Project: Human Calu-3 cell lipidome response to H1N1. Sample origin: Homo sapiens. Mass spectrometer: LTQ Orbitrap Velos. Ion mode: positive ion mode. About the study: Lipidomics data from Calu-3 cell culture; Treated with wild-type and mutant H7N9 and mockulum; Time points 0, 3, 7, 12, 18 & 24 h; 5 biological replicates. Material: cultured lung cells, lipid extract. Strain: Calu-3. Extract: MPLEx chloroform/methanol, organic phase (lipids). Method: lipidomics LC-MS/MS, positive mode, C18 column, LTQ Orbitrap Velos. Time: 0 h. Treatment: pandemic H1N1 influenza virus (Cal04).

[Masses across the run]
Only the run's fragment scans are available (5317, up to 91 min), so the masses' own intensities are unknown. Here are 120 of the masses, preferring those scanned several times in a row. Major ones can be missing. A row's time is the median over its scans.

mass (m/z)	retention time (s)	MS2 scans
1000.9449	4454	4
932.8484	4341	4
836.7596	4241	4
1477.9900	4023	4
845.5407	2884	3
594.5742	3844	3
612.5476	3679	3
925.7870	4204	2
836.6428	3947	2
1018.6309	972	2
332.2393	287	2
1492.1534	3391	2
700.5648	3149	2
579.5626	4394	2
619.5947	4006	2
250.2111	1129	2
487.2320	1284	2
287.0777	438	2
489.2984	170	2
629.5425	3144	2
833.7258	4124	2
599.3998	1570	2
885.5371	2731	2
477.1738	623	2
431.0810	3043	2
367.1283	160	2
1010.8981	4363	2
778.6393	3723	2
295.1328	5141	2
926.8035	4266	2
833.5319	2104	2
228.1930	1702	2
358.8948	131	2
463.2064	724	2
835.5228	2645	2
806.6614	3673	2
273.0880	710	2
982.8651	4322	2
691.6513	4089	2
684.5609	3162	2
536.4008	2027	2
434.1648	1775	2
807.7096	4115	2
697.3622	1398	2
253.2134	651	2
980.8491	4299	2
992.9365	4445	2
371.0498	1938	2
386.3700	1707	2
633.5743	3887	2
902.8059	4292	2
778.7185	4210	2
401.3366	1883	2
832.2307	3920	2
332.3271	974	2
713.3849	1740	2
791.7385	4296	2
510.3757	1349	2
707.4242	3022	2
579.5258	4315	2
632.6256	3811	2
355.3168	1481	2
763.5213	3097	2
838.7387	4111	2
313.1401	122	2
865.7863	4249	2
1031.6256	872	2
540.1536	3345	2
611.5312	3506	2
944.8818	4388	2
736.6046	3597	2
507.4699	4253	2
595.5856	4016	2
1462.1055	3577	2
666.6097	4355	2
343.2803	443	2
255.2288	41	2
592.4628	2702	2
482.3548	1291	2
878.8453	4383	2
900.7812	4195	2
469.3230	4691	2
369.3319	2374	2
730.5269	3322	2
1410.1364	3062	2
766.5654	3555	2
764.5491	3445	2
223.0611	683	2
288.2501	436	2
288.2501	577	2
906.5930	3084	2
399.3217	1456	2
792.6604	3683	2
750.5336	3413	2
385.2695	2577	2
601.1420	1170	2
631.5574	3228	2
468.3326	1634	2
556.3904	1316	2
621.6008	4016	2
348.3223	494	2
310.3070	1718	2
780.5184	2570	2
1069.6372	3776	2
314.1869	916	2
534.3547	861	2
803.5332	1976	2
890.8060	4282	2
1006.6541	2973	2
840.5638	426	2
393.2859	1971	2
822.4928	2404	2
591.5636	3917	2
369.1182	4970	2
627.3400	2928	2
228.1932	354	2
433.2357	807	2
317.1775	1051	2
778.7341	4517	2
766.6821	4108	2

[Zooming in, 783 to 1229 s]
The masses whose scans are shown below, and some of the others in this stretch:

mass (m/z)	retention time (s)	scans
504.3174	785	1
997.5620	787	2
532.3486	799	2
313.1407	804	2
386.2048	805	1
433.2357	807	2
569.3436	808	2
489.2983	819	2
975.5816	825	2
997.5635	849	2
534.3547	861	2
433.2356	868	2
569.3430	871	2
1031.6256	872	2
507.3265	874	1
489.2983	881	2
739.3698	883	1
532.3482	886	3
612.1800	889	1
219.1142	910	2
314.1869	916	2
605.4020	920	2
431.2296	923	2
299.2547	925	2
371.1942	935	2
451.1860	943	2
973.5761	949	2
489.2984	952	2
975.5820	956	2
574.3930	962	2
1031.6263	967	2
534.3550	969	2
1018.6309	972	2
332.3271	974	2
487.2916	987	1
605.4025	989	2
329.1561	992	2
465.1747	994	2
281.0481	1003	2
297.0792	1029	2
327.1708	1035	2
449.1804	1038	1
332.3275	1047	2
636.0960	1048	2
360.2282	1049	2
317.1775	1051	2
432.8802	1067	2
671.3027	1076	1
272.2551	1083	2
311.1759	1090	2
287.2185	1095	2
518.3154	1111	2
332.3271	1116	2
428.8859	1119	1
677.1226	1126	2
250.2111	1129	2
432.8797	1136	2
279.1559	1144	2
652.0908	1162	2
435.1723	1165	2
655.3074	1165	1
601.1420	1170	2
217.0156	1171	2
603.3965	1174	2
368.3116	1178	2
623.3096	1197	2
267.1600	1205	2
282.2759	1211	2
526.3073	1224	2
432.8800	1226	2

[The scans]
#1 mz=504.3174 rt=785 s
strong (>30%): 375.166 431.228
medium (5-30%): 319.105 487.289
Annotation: Losses from the precursor: NH3 to 487.289. Candidate ion formulas, none certain: C25H46NO9+ 0.75; C26H50NO4S2+ 0.12. Top candidate: [M+NH4]+ of C25H42O9. Assuming C25H46NO9+: peaks explained: 487.289 C25H43O9+, 431.228 C21H35O9+, 375.166 C17H27O9+.

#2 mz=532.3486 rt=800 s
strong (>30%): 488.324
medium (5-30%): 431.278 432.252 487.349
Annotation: Candidate ion formulas, none certain: C27H50NO9+ 0.61. Assuming C27H50NO9+: assigned ions: 488.324 C25H46NO8+, 431.278 C26H39O5+.

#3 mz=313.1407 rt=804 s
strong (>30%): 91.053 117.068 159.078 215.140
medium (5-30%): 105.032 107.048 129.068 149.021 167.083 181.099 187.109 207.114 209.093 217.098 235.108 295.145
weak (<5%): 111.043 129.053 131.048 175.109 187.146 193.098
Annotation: Tentative composition C17H22NaO4+. Estimated probability 0.80.
Fragment ions: 235.108 C15H16NaO+; 215.140 C13H20NaO+; 209.093 C13H14NaO+; 187.109 C11H16NaO+; 159.078 C9H12NaO+; 149.021 C6H6NaO3+; 131.048 C7H8NaO+
Structure candidates for C17H22O4 [M+Na]+, most likely first: Oudemansin A, COC=C(C(=O)OC)C(C)C(C=Cc1ccccc1)OC: 0.14; CC(=O)OC1C2CC(C)(C)CC2=C(C=O)C2(C=O)CC12C: 0.07; none of these: 0.79

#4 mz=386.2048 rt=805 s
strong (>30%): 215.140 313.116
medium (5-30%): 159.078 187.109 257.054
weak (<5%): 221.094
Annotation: Candidate ion formulas, none certain: C19H29N3NaO4+ 0.21.

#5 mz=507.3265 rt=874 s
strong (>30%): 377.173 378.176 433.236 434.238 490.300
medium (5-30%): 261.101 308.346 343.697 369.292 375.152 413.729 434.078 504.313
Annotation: Losses from the precursor: NH3 to 490.300. Candidate ion formulas, none certain: C24H47N2O9+ 0.69. Top candidate: [M+NH4]+ of C24H43NO9. Assuming C24H47N2O9+: assigned product ions: 490.300 C24H44NO9+, 434.238 C20H36NO9+, 378.176 C16H28NO9+.

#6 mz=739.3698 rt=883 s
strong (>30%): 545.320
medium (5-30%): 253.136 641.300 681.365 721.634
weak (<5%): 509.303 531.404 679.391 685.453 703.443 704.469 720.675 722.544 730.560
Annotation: Tentative composition C42H51N4O8+. Estimated probability 0.57.
Fragment ions: 681.365 C40H49N4O6+; 545.320 C30H45N2O7+

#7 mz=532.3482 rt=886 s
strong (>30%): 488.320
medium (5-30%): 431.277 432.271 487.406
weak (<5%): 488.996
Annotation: Candidate ion formulas, none certain: C27H50NO9+ 0.37.

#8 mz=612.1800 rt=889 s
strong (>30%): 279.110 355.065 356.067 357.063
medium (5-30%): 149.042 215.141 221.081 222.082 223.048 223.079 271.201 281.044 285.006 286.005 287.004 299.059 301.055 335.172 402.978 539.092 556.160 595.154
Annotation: Losses from the precursor: NH3 to 595.154. Candidate ion formulas, none certain: C29H30N3O12+ 0.11.

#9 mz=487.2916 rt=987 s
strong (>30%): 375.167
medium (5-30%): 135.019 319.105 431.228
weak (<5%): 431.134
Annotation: Losses from the precursor: C4H8 to 431.228. Candidate ion formulas, none certain: C26H39N4O5+ 0.09.

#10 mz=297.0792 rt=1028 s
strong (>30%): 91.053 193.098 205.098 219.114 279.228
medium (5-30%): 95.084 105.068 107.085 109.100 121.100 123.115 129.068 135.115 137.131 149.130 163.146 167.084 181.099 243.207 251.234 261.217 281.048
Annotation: Fragments with one fitting formula: 107.085 C8H11+.

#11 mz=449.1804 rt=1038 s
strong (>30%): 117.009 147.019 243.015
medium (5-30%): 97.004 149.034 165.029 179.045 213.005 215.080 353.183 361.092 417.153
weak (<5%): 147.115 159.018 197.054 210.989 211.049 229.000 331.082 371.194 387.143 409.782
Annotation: Losses from the precursor: CH4O to 417.153. Candidate ion formulas, none certain: C20H31N2NaO6P+ 0.08.

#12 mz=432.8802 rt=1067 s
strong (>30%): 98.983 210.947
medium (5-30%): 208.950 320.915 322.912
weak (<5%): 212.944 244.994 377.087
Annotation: Reads as inorganic or metal-containing ion. Estimated probability 0.80.

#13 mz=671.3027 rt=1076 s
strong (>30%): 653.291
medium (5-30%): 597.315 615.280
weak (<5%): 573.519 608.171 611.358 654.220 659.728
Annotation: Losses from the precursor: H2O to 653.291.

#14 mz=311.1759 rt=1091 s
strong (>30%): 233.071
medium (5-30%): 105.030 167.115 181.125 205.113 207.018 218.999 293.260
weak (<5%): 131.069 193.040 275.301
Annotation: Tentative composition C19H23N2O2+. This scan alone may not settle the call. Much of the strong signal is not assigned to this ion.

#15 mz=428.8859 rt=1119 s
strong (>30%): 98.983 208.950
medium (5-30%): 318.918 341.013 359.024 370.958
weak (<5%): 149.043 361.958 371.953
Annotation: Reads as inorganic or metal-containing ion. Estimated probability 0.80.

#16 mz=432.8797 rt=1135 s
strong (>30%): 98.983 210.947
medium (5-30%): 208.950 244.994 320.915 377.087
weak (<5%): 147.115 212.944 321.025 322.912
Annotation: Reads as inorganic or metal-containing ion. Estimated probability 0.80.

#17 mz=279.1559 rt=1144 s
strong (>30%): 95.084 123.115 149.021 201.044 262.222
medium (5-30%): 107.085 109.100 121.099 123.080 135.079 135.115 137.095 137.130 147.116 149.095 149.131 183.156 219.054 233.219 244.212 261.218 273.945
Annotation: Fragments with one fitting formula: 107.085 C8H11+.

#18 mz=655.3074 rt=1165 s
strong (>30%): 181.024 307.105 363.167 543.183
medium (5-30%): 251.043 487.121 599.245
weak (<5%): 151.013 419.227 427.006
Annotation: Candidate ion formulas, none certain: C31H47N2O13+ 0.11.

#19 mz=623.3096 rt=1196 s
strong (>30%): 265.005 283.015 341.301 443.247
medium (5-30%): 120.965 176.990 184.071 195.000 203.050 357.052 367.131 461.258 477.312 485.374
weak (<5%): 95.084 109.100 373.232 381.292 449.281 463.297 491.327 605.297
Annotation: Losses from the precursor: C6H10O5 to 461.258, C6H12O6 to 443.247.

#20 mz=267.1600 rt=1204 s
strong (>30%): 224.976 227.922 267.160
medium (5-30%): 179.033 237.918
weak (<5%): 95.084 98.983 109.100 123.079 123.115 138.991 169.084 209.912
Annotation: Tentative composition C15H23O4+. This spectrum alone may not be enough to confirm it.

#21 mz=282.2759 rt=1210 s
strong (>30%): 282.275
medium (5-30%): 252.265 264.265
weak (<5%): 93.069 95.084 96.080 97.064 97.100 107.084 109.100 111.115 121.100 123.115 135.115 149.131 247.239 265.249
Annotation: Losses from the precursor: H2O to 264.265, CH2O to 252.265.

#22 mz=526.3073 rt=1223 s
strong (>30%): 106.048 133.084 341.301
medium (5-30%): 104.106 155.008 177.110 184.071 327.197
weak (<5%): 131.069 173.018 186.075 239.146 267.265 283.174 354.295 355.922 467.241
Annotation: Tentative composition C33H40N3O3+. This scan alone may not settle the call.

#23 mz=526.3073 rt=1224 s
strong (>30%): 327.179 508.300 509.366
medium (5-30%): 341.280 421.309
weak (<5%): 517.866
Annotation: Tentative composition C33H40N3O3+. This scan alone may not settle the call.

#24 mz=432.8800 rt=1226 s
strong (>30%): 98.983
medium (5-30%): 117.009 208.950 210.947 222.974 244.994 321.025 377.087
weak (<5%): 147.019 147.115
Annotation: Reads as inorganic or metal-containing ion. Estimated probability 0.80.

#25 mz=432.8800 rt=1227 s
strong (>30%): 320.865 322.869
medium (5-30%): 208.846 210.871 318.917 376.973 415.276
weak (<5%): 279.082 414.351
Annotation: Reads as inorganic or metal-containing ion. This scan alone may not settle the call. Estimated probability 0.75.

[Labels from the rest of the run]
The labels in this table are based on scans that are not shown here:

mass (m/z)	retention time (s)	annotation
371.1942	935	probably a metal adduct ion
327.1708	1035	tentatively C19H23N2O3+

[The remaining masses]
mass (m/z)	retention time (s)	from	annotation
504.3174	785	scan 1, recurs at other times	unlabelled (perhaps background, or a peak's tail)
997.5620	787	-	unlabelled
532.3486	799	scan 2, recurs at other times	unlabelled (perhaps background, or a peak's tail)
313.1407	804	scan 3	tentatively C17H22NaO4+
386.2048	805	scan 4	unlabelled
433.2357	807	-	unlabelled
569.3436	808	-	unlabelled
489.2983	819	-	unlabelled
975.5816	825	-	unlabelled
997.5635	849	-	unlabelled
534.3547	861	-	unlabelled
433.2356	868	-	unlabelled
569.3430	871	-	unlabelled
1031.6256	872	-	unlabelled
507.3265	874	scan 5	unlabelled
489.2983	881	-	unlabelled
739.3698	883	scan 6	tentatively C42H51N4O8+
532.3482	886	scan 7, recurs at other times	unlabelled (perhaps background, or a peak's tail)
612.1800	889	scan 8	unlabelled
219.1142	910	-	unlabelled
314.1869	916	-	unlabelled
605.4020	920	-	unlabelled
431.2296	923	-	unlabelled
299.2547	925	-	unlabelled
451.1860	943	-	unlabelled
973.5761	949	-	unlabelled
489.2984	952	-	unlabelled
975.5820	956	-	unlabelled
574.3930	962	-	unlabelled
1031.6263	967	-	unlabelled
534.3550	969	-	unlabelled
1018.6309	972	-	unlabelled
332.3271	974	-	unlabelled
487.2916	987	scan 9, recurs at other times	unlabelled (perhaps background, or a peak's tail)
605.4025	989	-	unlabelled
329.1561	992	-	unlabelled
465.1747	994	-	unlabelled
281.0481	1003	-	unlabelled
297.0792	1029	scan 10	unlabelled
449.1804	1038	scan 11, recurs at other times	unlabelled (perhaps background, or a peak's tail)
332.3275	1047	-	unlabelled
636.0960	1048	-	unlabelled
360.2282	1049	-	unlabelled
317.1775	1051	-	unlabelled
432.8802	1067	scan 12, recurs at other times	probably an inorganic or metal-containing ion (perhaps background, or a peak's tail)
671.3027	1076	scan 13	unlabelled
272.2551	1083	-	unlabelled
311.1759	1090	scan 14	tentatively C19H23N2O2+ (the spectrum may be mixed)
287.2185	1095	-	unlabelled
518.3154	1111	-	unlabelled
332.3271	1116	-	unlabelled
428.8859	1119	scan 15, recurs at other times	probably an inorganic or metal-containing ion (perhaps background, or a peak's tail)
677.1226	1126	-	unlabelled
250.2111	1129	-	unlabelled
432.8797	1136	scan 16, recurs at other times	probably an inorganic or metal-containing ion (perhaps background, or a peak's tail)
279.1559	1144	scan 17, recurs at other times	unlabelled (perhaps background, or a peak's tail)
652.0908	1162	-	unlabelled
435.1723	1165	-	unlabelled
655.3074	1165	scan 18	unlabelled
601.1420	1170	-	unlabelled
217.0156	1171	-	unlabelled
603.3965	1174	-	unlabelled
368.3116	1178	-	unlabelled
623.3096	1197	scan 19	unlabelled
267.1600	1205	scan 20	tentatively C15H23O4+
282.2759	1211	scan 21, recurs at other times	unlabelled (perhaps background, or a peak's tail)
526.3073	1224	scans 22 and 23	tentatively C33H40N3O3+
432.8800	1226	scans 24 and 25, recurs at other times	probably an inorganic or metal-containing ion (perhaps background, or a peak's tail)